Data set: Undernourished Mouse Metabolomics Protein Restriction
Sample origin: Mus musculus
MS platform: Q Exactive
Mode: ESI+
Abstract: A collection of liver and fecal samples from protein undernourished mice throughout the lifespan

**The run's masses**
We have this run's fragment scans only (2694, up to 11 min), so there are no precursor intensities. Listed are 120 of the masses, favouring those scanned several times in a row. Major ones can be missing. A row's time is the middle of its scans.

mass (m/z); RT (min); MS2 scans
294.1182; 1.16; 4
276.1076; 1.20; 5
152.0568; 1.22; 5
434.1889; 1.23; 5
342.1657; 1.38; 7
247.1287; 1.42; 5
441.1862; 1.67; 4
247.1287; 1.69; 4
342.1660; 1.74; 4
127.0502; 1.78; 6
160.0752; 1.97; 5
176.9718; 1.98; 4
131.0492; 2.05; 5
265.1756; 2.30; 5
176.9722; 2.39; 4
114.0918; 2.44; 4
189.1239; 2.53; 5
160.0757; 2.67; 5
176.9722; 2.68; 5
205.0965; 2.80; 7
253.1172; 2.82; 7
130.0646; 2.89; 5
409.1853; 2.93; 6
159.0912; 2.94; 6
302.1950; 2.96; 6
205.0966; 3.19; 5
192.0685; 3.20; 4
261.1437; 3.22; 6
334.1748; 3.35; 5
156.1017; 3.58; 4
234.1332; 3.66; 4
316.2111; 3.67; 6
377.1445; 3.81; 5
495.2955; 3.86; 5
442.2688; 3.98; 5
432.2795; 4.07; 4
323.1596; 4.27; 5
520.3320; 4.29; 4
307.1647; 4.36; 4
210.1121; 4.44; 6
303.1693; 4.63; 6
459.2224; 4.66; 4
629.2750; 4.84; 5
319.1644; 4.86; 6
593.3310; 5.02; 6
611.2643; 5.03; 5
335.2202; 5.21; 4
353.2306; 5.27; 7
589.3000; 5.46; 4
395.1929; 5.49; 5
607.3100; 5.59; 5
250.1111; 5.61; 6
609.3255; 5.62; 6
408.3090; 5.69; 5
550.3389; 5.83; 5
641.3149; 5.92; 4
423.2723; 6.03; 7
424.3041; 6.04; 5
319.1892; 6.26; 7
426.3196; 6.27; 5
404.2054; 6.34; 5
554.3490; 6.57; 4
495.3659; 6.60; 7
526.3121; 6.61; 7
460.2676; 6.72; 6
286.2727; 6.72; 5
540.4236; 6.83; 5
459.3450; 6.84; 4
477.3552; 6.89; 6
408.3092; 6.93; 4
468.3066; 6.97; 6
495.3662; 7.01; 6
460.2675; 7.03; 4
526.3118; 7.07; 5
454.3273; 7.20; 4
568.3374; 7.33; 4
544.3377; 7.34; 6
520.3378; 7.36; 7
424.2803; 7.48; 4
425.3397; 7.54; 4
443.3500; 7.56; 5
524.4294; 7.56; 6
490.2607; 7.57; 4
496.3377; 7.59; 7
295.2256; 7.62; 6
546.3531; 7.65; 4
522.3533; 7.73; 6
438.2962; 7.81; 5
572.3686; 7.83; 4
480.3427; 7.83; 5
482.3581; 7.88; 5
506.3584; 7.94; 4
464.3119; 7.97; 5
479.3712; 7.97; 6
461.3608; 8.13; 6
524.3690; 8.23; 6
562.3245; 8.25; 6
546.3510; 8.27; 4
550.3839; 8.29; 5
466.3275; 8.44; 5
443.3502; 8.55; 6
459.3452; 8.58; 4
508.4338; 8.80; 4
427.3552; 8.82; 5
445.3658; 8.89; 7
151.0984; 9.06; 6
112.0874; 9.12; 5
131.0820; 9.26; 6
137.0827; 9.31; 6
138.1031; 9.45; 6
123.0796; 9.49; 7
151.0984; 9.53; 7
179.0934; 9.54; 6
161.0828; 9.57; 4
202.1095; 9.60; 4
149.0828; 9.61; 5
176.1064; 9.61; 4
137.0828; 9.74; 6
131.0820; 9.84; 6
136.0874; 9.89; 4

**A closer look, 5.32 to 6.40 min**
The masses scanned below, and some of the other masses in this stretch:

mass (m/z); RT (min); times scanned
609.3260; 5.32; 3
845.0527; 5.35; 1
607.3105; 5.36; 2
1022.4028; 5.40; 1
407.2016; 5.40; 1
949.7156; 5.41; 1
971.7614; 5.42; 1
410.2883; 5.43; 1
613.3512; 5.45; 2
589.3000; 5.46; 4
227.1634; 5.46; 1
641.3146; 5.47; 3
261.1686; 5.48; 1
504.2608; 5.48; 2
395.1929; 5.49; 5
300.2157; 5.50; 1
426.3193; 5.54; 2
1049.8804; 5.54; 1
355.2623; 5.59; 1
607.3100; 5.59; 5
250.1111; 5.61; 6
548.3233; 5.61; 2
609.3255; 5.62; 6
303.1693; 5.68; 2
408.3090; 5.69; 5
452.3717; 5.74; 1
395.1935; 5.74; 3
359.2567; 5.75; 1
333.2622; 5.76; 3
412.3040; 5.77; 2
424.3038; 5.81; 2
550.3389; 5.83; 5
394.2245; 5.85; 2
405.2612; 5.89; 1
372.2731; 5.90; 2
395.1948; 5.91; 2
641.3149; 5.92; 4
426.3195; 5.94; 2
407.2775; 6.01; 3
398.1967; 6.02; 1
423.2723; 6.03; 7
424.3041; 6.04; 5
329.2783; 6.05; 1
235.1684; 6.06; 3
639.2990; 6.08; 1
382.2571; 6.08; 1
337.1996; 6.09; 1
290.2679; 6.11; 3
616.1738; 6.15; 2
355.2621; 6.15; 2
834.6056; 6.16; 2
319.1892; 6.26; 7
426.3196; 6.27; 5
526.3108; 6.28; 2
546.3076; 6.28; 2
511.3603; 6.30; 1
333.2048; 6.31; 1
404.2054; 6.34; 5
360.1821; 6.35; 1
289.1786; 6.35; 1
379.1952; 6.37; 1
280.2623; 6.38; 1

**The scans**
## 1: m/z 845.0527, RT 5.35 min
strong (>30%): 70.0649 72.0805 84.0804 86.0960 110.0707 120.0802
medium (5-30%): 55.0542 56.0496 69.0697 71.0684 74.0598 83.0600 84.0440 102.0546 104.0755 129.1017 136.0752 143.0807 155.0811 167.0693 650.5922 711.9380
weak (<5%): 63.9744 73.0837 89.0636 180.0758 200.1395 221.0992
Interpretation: Small ions: 143.0807 C6H11N2O2+, 120.0802 C8H10N+, 102.0546 C4H8NO2+, 86.0960 C5H12N+, 84.0804 C5H10N+, 84.0440 C4H6NO+, 83.0600 C4H7N2+, 74.0598 C3H8NO+, 72.0805 C4H10N+, 70.0649 C4H8N+, 69.0697 C5H9+, 56.0496 C3H6N+, 55.0542 C4H7+. Possible markers: 120.0802 (phenylalanine immonium), 86.0960 (leucine or isoleucine immonium), 84.0804 (lysine or pipecolate immonium).

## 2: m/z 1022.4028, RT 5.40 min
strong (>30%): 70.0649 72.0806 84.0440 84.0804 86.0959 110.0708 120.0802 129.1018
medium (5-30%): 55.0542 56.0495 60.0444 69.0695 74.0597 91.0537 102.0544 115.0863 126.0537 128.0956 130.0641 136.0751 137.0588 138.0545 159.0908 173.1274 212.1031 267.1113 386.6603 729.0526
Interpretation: Small ions: 159.0908 C10H11N2+, 130.0641 C9H8N+, 120.0802 C8H10N+, 115.0863 C5H11N2O+, 102.0544 C4H8NO2+, 91.0537 C7H7+, 86.0959 C5H12N+, 84.0804 C5H10N+, 84.0440 C4H6NO+, 74.0597 C3H8NO+, 72.0806 C4H10N+, 70.0649 C4H8N+, 69.0695 C5H9+, 60.0444 C2H6NO+, 56.0495 C3H6N+, 55.0542 C4H7+. Possible markers: 120.0802 (phenylalanine immonium), 86.0959 (leucine or isoleucine immonium), 84.0804 (lysine or pipecolate immonium).

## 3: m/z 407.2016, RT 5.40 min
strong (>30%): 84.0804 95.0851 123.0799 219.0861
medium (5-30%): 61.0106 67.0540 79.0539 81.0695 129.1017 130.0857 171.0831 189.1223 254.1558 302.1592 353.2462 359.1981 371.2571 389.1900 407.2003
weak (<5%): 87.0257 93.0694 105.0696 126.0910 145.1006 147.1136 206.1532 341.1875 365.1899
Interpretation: Ion C18H35N2O4S2+, likely [M+H]+ of C18H34N2O4S2; structure open. Confidence 0.92. Class: Carboxylic acids and derivatives.
Chance of each structure for C18H34N2O4S2 [M+H]+:
  CSCCC(CCCCC(=O)NCCCCC(NC(C)=O)C(=O)O)SC (in silico) 0.12
  none of these 0.88
Peak assignments:
  407.2003 C18H35N2O4S2+ (precursor)
  389.1900 C18H33N2O3S2+ (H2O lost)
  359.1981 C17H31N2O4S+ (CH4S lost)
  341.1875 C17H29N2O3S+
  302.1592 C15H28NOS2+ (C3H7NO3 lost)
  254.1558 C14H24NOS+ (C4H11NO3S lost)
  219.0861 C10H19OS2+ (C8H16N2O3 lost)
  189.1223 C8H17N2O3+
  171.0831 C9H15OS+
  130.0857 C6H12NO2+
  129.1017 C6H13N2O+
  123.0799 C8H11O+
  105.0696 C8H9+
  95.0851 C7H11+
  84.0804 C5H10N+
  81.0695 C6H9+
  79.0539 C6H7+
  67.0540 C5H7+
  61.0106 C2H5S+

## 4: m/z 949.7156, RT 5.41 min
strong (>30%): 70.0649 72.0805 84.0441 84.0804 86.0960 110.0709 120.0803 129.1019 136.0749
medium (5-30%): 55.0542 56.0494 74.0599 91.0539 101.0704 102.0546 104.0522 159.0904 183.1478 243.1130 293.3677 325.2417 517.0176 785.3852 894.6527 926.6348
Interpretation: Small ions: 159.0904 C10H11N2+, 120.0803 C8H10N+, 102.0546 C4H8NO2+, 101.0704 C4H9N2O+, 91.0539 C7H7+, 86.0960 C5H12N+, 84.0804 C5H10N+, 84.0441 C4H6NO+, 74.0599 C3H8NO+, 72.0805 C4H10N+, 70.0649 C4H8N+, 56.0494 C3H6N+, 55.0542 C4H7+. Possible markers: 120.0803 (phenylalanine immonium), 86.0960 (leucine or isoleucine immonium), 84.0804 (lysine or pipecolate immonium).

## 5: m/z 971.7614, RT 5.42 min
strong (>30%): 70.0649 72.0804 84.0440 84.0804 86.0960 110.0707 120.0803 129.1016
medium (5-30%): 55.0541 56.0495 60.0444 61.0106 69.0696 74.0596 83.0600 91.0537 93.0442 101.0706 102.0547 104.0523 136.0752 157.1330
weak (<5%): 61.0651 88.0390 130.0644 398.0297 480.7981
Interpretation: Small ions: 120.0803 C8H10N+, 102.0547 C4H8NO2+, 101.0706 C4H9N2O+, 93.0442 C5H5N2+, 91.0537 C7H7+, 86.0960 C5H12N+, 84.0804 C5H10N+, 84.0440 C4H6NO+, 83.0600 C4H7N2+, 74.0596 C3H8NO+, 72.0804 C4H10N+, 70.0649 C4H8N+, 69.0696 C5H9+, 60.0444 C2H6NO+, 56.0495 C3H6N+, 55.0541 C4H7+. Possible markers: 120.0803 (phenylalanine immonium), 86.0960 (leucine or isoleucine immonium), 84.0804 (lysine or pipecolate immonium).

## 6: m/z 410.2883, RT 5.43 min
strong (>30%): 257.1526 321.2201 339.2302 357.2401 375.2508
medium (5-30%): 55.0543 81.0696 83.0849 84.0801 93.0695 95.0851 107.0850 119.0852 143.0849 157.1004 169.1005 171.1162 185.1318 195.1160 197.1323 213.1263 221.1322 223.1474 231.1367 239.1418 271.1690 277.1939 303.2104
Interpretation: Ion C23H40NO5+, likely [M+NH4]+ of C23H36O5; structure open. Confidence 0.93. Class: Steroids and steroid derivatives.
Chance of each structure for C23H36O5 [M+NH4]+:
  CC(CC(=O)O)C1CCC2C3C(=O)CC4CC(O)CCC4(C)C3CC(O)C12C 0.48
  CC12CCC(O)CC1CC(=O)C1C2CC(O)C2(C)C(CCCC(=O)O)CCC12 0.05
  CC(CCC(=O)O)C1CCC2C3C(O)CC4CC(O)CCC4(C)C3CC3OC312 0.04
  none of these 0.43
Peak assignments:
  375.2508 C23H35O4+ (H2O + NH3 lost)
  357.2401 C23H33O3+ (2 H2O + NH3 lost)
  339.2302 C23H31O2+
  321.2201 C23H29O+
  277.1939 C21H25+
  223.1474 C17H19+
  221.1322 C17H17+
  213.1263 C15H17O+
  197.1323 C15H17+
  195.1160 C15H15+
  185.1318 C14H17+
  171.1162 C13H15+
  169.1005 C13H13+
  157.1004 C12H13+
  143.0849 C11H11+
  119.0852 C9H11+
  107.0850 C8H11+
  95.0851 C7H11+
  93.0695 C7H9+
  83.0849 C6H11+
  81.0696 C6H9+
  55.0543 C4H7+

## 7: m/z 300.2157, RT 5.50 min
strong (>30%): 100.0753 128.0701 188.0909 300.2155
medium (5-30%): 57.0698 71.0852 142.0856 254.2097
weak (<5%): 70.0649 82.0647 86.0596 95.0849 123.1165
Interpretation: Ion C16H30NO4+, likely [M+H]+ of C16H29NO4; structure open. Confidence 0.98. Class: Carboxylic acids and derivatives.
Chance of each structure for C16H29NO4 [M+H]+:
  4-(2-ethylhexoxy)-4-oxo-2-pyrrolidin-1-ylbutanoic acid, CCCCC(CC)COC(=O)CC(C(=O)O)N1CCCC1 0.22
  CCCCC(CC)COC(=O)CCN1CCCC1C(=O)O (in silico) 0.08
  none of these 0.70
Peak assignments:
  300.2155 C16H30NO4+ (precursor)
  254.2097 C15H28NO2+ (CH2O2 lost)
  188.0909 C8H14NO4+ (C8H16 lost)
  142.0856 C7H12NO2+ (C9H18O2 lost)
  128.0701 C6H10NO2+ (C10H20O2 lost)
  100.0753 C5H10NO+
  82.0647 C5H8N+
  71.0852 C5H11+
  70.0649 C4H8N+
  57.0698 C4H9+

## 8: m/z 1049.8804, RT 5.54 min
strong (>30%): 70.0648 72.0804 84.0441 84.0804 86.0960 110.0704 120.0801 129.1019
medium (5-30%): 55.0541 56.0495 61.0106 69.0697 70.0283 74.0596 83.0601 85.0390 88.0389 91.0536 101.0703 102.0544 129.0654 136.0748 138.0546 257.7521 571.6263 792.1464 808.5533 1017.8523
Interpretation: Small ions: 138.0546 C7H8NO2+, 129.1019 C6H13N2O+, 120.0801 C8H10N+, 110.0704 C5H8N3+, 102.0544 C4H8NO2+, 101.0703 C4H9N2O+, 91.0536 C7H7+, 88.0389 C3H6NO2+, 86.0960 C5H12N+, 85.0390 C3H5N2O+, 84.0804 C5H10N+, 84.0441 C4H6NO+, 83.0601 C4H7N2+, 74.0596 C3H8NO+, 72.0804 C4H10N+, 70.0648 C4H8N+, 70.0283 C3H4NO+, 69.0697 C5H9+, 56.0495 C3H6N+, 55.0541 C4H7+. Possible markers: 120.0801 (phenylalanine immonium), 110.0704 (histidine immonium), 91.0536 (benzyl or tropylium).

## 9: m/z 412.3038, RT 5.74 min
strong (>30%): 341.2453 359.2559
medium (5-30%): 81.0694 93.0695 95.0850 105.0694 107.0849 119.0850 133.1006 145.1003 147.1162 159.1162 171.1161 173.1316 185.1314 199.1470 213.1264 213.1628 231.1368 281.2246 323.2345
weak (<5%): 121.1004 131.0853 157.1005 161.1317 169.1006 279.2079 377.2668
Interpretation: Tentatively Norcholic acid, CC(CC(=O)O)C1CCC2C3C(O)CC4CC(O)CCC4(C)C3CC(O)C12C (C23H38O5, [M+NH4]+). Confidence 0.53. Class: Steroids and steroid derivatives.
Chance of each structure for C23H38O5 [M+NH4]+:
  Norcholic acid, CC(CC(=O)O)C1CCC2C3C(O)CC4CC(O)CCC4(C)C3CC(O)C12C 0.53
  CC(CCC(=O)O)C1CCC2C1C(O)CC1C2C(O)CC2CC(O)CCC21C 0.08
  CC(CCC(=O)O)C1CCC2C3C(O)CC4CC(O)CCC4C3CC(O)C12C 0.05
  Noravicholic acid, CC(CC(=O)O)C1C(O)CC2C3C(O)CC4CC(O)CCC4(C)C3CCC21C 0.04
  CC(CCC(=O)O)C1C(O)CC2C1CCC1C2C(O)CC2CC(O)CCC21C 0.04
  none of these 0.26
Peak assignments:
  377.2668 C23H37O4+ (H2O + NH3 lost)
  359.2559 C23H35O3+ (2 H2O + NH3 lost)
  341.2453 C23H33O2+
  323.2345 C23H31O+
  281.2246 C21H29+
  213.1628 C16H21+
  213.1264 C15H17O+
  199.1470 C15H19+
  185.1314 C14H17+
  173.1316 C13H17+
  171.1161 C13H15+
  161.1317 C12H17+
  159.1162 C12H15+
  157.1005 C12H13+
  147.1162 C11H15+
  145.1003 C11H13+
  133.1006 C10H13+
  131.0853 C10H11+
  121.1004 C9H13+
  119.0850 C9H11+
  107.0849 C8H11+
  105.0694 C8H9+
  95.0850 C7H11+
  93.0695 C7H9+
  81.0694 C6H9+

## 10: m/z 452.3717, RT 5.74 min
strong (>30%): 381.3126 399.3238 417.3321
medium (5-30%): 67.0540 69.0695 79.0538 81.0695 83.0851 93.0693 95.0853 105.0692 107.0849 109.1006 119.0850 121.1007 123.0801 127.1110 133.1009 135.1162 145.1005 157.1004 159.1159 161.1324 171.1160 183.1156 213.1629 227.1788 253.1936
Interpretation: Composition C27H50NO4+; not identified further. Confidence 1.00. Class: Steroids and steroid derivatives.
Peak assignments:
  417.3321 C27H45O3+ (H2O + NH3 lost)
  399.3238 C27H43O2+ (2 H2O + NH3 lost)
  381.3126 C27H41O+
  227.1788 C17H23+
  213.1629 C16H21+
  183.1156 C14H15+
  171.1160 C13H15+
  161.1324 C12H17+
  159.1159 C12H15+
  157.1004 C12H13+
  145.1005 C11H13+
  135.1162 C10H15+
  133.1009 C10H13+
  127.1110 C8H15O+
  123.0801 C8H11O+
  121.1007 C9H13+
  119.0850 C9H11+
  109.1006 C8H13+
  107.0849 C8H11+
  105.0692 C8H9+
  95.0853 C7H11+
  93.0693 C7H9+
  83.0851 C6H11+
  81.0695 C6H9+
  79.0538 C6H7+
  69.0695 C5H9+
  67.0540 C5H7+

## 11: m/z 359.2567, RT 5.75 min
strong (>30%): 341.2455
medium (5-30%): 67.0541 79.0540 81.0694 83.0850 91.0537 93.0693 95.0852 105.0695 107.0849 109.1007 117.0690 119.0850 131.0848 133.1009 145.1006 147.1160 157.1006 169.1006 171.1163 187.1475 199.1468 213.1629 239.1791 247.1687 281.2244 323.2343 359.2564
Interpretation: Elutes with scan 9, and the two masses fit one molecule, C23H38O5, as [M+NH4]+ there and [M+H-2H2O]+ here. The ion is then C23H35O3+.
Peak assignments:
  359.2564 C23H35O3+ (precursor)
  341.2455 C23H33O2+ (H2O lost)
  323.2343 C23H31O+ (2 H2O lost)
  281.2244 C21H29+ (C2H6O3 lost)
  213.1629 C16H21+ (C7H14O3 lost)
  199.1468 C15H19+ (C8H16O3 lost)
  187.1475 C14H19+ (C9H16O3 lost)
  171.1163 C13H15+ (C10H20O3 lost)
  169.1006 C13H13+ (C10H22O3 lost)
  157.1006 C12H13+
  147.1160 C11H15+
  145.1006 C11H13+
  133.1009 C10H13+
  131.0848 C10H11+
  119.0850 C9H11+
  117.0690 C9H9+
  109.1007 C8H13+
  107.0849 C8H11+
  105.0695 C8H9+
  95.0852 C7H11+
  93.0693 C7H9+
  91.0537 C7H7+
  81.0694 C6H9+
  79.0540 C6H7+
  67.0541 C5H7+

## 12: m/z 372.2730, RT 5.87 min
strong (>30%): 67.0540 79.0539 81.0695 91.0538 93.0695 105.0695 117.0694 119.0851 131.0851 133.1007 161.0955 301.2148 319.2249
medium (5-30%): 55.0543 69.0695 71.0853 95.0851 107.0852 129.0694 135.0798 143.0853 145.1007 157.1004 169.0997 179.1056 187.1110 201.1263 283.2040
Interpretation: Ion C20H38NO5+, likely [M+NH4]+ of C20H34O5; structure open. Confidence 0.96. Class: Fatty Acyls.
Chance of each structure for C20H34O5 [M+NH4]+:
  13,14-dihydro-15-keto-PGF2alpha (LMFA03010027), CCCCCC(=O)CCC1C(O)CC(O)C1CC=CCCCC(=O)O 0.36
  none of these 0.64
Peak assignments:
  319.2249 C20H31O3+ (2 H2O + NH3 lost)
  301.2148 C20H29O2+
  283.2040 C20H27O+
  201.1263 C14H17O+
  187.1110 C13H15O+
  179.1056 C11H15O2+
  169.0997 C13H13+
  161.0955 C11H13O+
  157.1004 C12H13+
  145.1007 C11H13+
  143.0853 C11H11+
  135.0798 C9H11O+
  133.1007 C10H13+
  131.0851 C10H11+
  129.0694 C10H9+
  119.0851 C9H11+
  117.0694 C9H9+
  107.0852 C8H11+
  105.0695 C8H9+
  95.0851 C7H11+
  93.0695 C7H9+
  91.0538 C7H7+
  81.0695 C6H9+
  79.0539 C6H7+
  71.0853 C5H11+
  69.0695 C5H9+
  67.0540 C5H7+
  55.0543 C4H7+

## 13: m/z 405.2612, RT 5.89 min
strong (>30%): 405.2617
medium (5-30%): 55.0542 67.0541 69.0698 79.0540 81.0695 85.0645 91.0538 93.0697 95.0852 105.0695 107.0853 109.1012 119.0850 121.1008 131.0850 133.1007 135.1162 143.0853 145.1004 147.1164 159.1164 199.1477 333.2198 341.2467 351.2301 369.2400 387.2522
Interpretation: Composition C24H37O5+; not identified further. Confidence 0.99. Class: Steroids and steroid derivatives.
Peak assignments:
  405.2617 C24H37O5+ (precursor)
  387.2522 C24H35O4+ (H2O lost)
  369.2400 C24H33O3+ (2 H2O lost)
  351.2301 C24H31O2+ (3 H2O lost)
  341.2467 C23H33O2+ (CH2O2 + H2O lost)
  333.2198 C24H29O+
  199.1477 C15H19+
  159.1164 C12H15+
  147.1164 C11H15+
  145.1004 C11H13+
  143.0853 C11H11+
  135.1162 C10H15+
  133.1007 C10H13+
  131.0850 C10H11+
  121.1008 C9H13+
  119.0850 C9H11+
  109.1012 C8H13+
  107.0853 C8H11+
  105.0695 C8H9+
  95.0852 C7H11+
  93.0697 C7H9+
  91.0538 C7H7+
  85.0645 C5H9O+
  81.0695 C6H9+
  79.0540 C6H7+
  69.0698 C5H9+
  67.0541 C5H7+
  55.0542 C4H7+

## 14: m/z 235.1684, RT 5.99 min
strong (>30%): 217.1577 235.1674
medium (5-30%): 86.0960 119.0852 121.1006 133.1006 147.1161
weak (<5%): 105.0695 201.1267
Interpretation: Formula only (level 4): ion C15H23O2+; adduct uncertain.
Peak assignments:
  235.1674 C15H23O2+ (precursor)
  217.1577 C15H21O+ (H2O lost)
  147.1161 C11H15+ (C4H8O2 lost)
  133.1006 C10H13+ (C5H10O2 lost)
  121.1006 C9H13+ (C6H10O2 lost)
  119.0852 C9H11+ (C6H12O2 lost)
  105.0695 C8H9+ (C7H14O2 lost)

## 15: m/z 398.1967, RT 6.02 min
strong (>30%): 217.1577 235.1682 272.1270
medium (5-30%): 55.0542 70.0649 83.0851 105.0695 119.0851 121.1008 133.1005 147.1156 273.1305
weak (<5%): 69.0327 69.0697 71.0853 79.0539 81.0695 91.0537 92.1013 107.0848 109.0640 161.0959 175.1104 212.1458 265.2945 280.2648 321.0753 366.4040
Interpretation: Tentative composition C20H32NO5S+. Confidence 0.53.
Peak assignments:
  273.1305 C17H21OS+
  235.1682 C15H23O2+ (C5H9NO3S lost)
  217.1577 C15H21O+ (C5H11NO4S lost)
  161.0959 C11H13O+
  147.1156 C11H15+
  133.1005 C10H13+
  121.1008 C9H13+
  119.0851 C9H11+
  105.0695 C8H9+
  91.0537 C7H7+
  83.0851 C6H11+
  81.0695 C6H9+
  79.0539 C6H7+
  70.0649 C4H8N+
  55.0542 C4H7+

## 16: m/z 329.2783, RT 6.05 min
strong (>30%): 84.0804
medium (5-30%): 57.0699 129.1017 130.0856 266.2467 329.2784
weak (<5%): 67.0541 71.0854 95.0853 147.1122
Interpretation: Lauroyl Lysine, C18H36N2O3, [M+H]+, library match (level 2). SMILES CCCCCCCCCCCC(=O)NCCCCC(N)C(=O)O Alternative with the same formula: Lys-C12:0. Belongs to Carboxylic acids and derivatives.
Peak assignments:
  329.2784 C18H37N2O3+ (precursor)
  266.2467 C17H32NO+ (CH5NO2 lost)
  147.1122 C6H15N2O2+ (C12H22O lost)
  130.0856 C6H12NO2+ (C12H25NO lost)
  129.1017 C6H13N2O+
  84.0804 C5H10N+

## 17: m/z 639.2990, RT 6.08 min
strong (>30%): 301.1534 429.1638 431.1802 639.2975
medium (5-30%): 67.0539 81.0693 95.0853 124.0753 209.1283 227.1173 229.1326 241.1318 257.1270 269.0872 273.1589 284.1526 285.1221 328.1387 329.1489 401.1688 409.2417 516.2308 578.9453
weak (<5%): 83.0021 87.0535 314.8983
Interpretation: Small ions: 95.0853 C7H11+, 81.0693 C6H9+, 67.0539 C5H7+.

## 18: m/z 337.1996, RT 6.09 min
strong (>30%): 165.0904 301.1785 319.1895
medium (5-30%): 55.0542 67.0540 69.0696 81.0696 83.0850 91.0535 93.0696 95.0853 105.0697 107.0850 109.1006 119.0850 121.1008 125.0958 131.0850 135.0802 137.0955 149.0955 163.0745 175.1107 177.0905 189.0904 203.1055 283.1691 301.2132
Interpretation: Ion C19H29O5+, likely [M+H]+ of C19H28O5; structure open. Confidence 0.94.
Peak assignments:
  319.1895 C19H27O4+ (H2O lost)
  301.1785 C19H25O3+ (2 H2O lost)
  283.1691 C19H23O2+ (3 H2O lost)
  203.1055 C13H15O2+ (C6H14O3 lost)
  189.0904 C12H13O2+ (C7H16O3 lost)
  177.0905 C11H13O2+ (C8H16O3 lost)
  175.1107 C12H15O+ (C7H14O4 lost)
  165.0904 C10H13O2+ (C9H16O3 lost)
  163.0745 C10H11O2+ (C9H18O3 lost)
  149.0955 C10H13O+ (C9H16O4 lost)
  137.0955 C9H13O+
  135.0802 C9H11O+
  131.0850 C10H11+
  125.0958 C8H13O+
  121.1008 C9H13+
  119.0850 C9H11+
  109.1006 C8H13+
  107.0850 C8H11+
  105.0697 C8H9+
  95.0853 C7H11+
  93.0696 C7H9+
  91.0535 C7H7+
  83.0850 C6H11+
  81.0696 C6H9+
  69.0696 C5H9+
  67.0540 C5H7+
  55.0542 C4H7+

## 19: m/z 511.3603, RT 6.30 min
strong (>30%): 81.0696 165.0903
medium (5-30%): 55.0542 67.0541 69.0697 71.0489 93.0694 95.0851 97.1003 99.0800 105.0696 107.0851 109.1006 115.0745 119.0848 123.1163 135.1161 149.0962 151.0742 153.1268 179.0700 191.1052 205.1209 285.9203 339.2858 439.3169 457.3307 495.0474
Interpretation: Ion C29H51O7+, likely [M+H]+ of C29H50O7; structure open. Confidence 0.75.
Chance of each structure for C29H50O7 [M+H]+:
  CC1=C(C)C(=O)C(CCC(C)(O)CCCC(C)(O)CCCC(C)(O)CCC(O)C(C)(C)O)=C(C)C1=O (in silico) 0.12
  none of these 0.88
Peak assignments:
  457.3307 C29H45O4+ (3 H2O lost)
  439.3169 C29H43O3+
  339.2858 C21H39O3+ (C8H12O4 lost)
  205.1209 C13H17O2+
  191.1052 C12H15O2+
  179.0700 C10H11O3+
  165.0903 C10H13O2+
  153.1268 C10H17O+
  151.0742 C9H11O2+
  149.0962 C10H13O+
  135.1161 C10H15+
  123.1163 C9H15+
  119.0848 C9H11+
  115.0745 C6H11O2+
  109.1006 C8H13+
  107.0851 C8H11+
  105.0696 C8H9+
  99.0800 C6H11O+
  97.1003 C7H13+
  95.0851 C7H11+
  93.0694 C7H9+
  81.0696 C6H9+
  71.0489 C4H7O+
  69.0697 C5H9+
  67.0541 C5H7+
  55.0542 C4H7+

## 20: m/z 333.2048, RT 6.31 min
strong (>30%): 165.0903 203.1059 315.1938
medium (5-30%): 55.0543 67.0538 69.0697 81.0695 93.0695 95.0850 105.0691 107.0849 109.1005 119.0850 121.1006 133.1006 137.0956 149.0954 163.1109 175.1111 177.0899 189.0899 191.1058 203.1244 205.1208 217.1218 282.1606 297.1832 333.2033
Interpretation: Composition C20H29O4+; not identified further. Confidence 1.00.
Peak assignments:
  333.2033 C20H29O4+ (precursor)
  315.1938 C20H27O3+ (H2O lost)
  297.1832 C20H25O2+ (2 H2O lost)
  217.1218 C14H17O2+ (C6H12O2 lost)
  205.1208 C13H17O2+ (C7H12O2 lost)
  203.1059 C13H15O2+ (C7H14O2 lost)
  191.1058 C12H15O2+ (C8H14O2 lost)
  189.0899 C12H13O2+ (C8H16O2 lost)
  177.0899 C11H13O2+ (C9H16O2 lost)
  175.1111 C12H15O+ (C8H14O3 lost)
  165.0903 C10H13O2+ (C10H16O2 lost)
  163.1109 C11H15O+ (C9H14O3 lost)
  149.0954 C10H13O+ (C10H16O3 lost)
  137.0956 C9H13O+ (C11H16O3 lost)
  133.1006 C10H13+
  121.1006 C9H13+
  119.0850 C9H11+
  109.1005 C8H13+
  107.0849 C8H11+
  105.0691 C8H9+
  95.0850 C7H11+
  93.0695 C7H9+
  81.0695 C6H9+
  69.0697 C5H9+
  67.0538 C5H7+
  55.0543 C4H7+

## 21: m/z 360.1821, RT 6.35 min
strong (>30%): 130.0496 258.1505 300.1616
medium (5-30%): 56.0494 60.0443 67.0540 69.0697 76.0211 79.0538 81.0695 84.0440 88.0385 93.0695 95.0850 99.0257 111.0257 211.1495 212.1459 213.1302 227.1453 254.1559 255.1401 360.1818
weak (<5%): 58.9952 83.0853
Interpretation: Ion C17H30NO5S+, likely [M+H]+ of C17H29NO5S; structure open. Confidence 0.91. Class: Carboxylic acids and derivatives.
Chance of each structure for C17H29NO5S [M+H]+:
  CCCCCCCCC1OC(=O)CC1SCC(NC(C)=O)C(=O)O (in silico) 0.17
  none of these 0.83
Peak assignments:
  360.1818 C17H30NO5S+ (precursor)
  300.1616 C15H26NO3S+ (C2H4O2 lost)
  258.1505 C13H24NO2S+ (C4H6O3 lost)
  255.1401 C14H23O2S+ (C3H7NO3 lost)
  254.1559 C14H24NOS+ (C3H6O4 lost)
  227.1453 C13H23OS+ (C4H7NO4 lost)
  213.1302 C12H21OS+ (C5H9NO4 lost)
  212.1459 C12H22NS+ (C5H8O5 lost)
  211.1495 C13H23S+ (C4H7NO5 lost)
  130.0496 C5H8NO3+
  111.0257 C6H7S+
  99.0257 C5H7S+
  95.0850 C7H11+
  93.0695 C7H9+
  88.0385 C3H6NO2+
  84.0440 C4H6NO+
  83.0853 C6H11+
  81.0695 C6H9+
  79.0538 C6H7+
  76.0211 C2H6NS+
  69.0697 C5H9+
  67.0540 C5H7+
  60.0443 C2H6NO+
  58.9952 C2H3S+
  56.0494 C3H6N+

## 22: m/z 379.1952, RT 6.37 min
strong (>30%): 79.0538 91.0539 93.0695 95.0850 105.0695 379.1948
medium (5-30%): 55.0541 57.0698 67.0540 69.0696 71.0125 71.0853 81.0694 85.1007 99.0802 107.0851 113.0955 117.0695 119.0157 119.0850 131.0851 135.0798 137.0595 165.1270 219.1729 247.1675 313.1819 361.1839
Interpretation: Precursor ion composition C17H31O9+; no structure assigned.
Peak assignments:
  379.1948 C17H31O9+ (precursor)
  361.1839 C17H29O8+ (H2O lost)
  247.1675 C16H23O2+
  219.1729 C15H23O+
  165.1270 C11H17O+
  137.0595 C8H9O2+
  135.0798 C9H11O+
  131.0851 C10H11+
  119.0850 C9H11+
  117.0695 C9H9+
  113.0955 C7H13O+
  107.0851 C8H11+
  105.0695 C8H9+
  99.0802 C6H11O+
  95.0850 C7H11+
  93.0695 C7H9+
  91.0539 C7H7+
  85.1007 C6H13+
  81.0694 C6H9+
  79.0538 C6H7+
  71.0853 C5H11+
  71.0125 C3H3O2+
  69.0696 C5H9+
  67.0540 C5H7+
  57.0698 C4H9+
  55.0541 C4H7+

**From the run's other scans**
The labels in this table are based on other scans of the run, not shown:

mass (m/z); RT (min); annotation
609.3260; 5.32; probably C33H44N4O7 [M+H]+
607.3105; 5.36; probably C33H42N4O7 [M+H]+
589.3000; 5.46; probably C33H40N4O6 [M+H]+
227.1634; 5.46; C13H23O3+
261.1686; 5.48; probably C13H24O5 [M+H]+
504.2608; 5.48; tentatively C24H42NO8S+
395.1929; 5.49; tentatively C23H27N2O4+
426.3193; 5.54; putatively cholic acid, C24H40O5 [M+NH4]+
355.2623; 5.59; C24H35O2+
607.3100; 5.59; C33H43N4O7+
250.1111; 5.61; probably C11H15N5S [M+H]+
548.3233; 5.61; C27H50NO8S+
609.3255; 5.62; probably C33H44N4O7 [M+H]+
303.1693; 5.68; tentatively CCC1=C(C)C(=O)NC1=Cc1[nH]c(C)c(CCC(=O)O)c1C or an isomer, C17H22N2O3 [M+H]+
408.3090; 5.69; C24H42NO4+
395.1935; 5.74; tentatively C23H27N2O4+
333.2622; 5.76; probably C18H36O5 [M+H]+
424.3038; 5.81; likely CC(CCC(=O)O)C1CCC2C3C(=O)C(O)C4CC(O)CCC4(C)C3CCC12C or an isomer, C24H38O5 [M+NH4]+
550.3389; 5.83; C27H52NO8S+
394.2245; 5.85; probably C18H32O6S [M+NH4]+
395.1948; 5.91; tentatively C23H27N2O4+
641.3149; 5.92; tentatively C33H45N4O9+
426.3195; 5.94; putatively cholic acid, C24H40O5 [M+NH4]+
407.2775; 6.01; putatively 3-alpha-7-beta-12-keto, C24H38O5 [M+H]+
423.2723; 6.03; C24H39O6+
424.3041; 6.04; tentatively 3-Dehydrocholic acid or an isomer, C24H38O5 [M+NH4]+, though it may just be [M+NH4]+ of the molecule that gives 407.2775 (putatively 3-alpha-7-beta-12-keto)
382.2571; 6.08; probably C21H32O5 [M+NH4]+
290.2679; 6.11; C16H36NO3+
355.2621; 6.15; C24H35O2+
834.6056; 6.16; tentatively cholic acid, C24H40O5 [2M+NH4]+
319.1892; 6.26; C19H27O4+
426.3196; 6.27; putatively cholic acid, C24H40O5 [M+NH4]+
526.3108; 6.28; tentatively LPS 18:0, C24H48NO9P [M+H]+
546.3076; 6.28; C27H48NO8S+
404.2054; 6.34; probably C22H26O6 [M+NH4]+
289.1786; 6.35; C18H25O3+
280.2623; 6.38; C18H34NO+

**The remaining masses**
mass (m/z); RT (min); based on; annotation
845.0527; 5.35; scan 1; unlabelled
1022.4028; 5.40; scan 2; unlabelled
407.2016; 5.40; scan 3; probably C18H34N2O4S2 [M+H]+
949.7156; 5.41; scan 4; unlabelled
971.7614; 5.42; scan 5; unlabelled
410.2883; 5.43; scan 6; probably C23H36O5 [M+NH4]+
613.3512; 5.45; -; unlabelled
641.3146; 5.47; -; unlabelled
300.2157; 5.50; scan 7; probably C16H29NO4 [M+H]+
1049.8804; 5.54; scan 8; unlabelled
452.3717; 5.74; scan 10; C27H50NO4+
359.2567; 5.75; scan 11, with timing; probably [M+H-2H2O]+ of the molecule that gives 412.3040 (tentatively Norcholic acid)
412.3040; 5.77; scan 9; tentatively Norcholic acid, C23H38O5 [M+NH4]+
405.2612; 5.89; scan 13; C24H37O5+
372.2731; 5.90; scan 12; probably C20H34O5 [M+NH4]+
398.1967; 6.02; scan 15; tentatively C20H32NO5S+
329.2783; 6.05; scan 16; putatively Lauroyl Lysine or an isomer, C18H36N2O3 [M+H]+
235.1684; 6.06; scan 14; C15H23O2+
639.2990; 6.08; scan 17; unlabelled
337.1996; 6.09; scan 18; probably C19H28O5 [M+H]+
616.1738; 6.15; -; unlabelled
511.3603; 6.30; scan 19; probably C29H50O7 [M+H]+
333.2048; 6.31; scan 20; C20H29O4+
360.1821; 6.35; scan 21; probably C17H29NO5S [M+H]+
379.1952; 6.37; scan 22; C17H31O9+

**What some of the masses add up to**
- At 5.77 min, 2 masses probably come from one molecule, tentatively Norcholic acid (C23H38O5): 412.3040 [M+NH4]+ and 359.2567 [M+H-2H2O]+.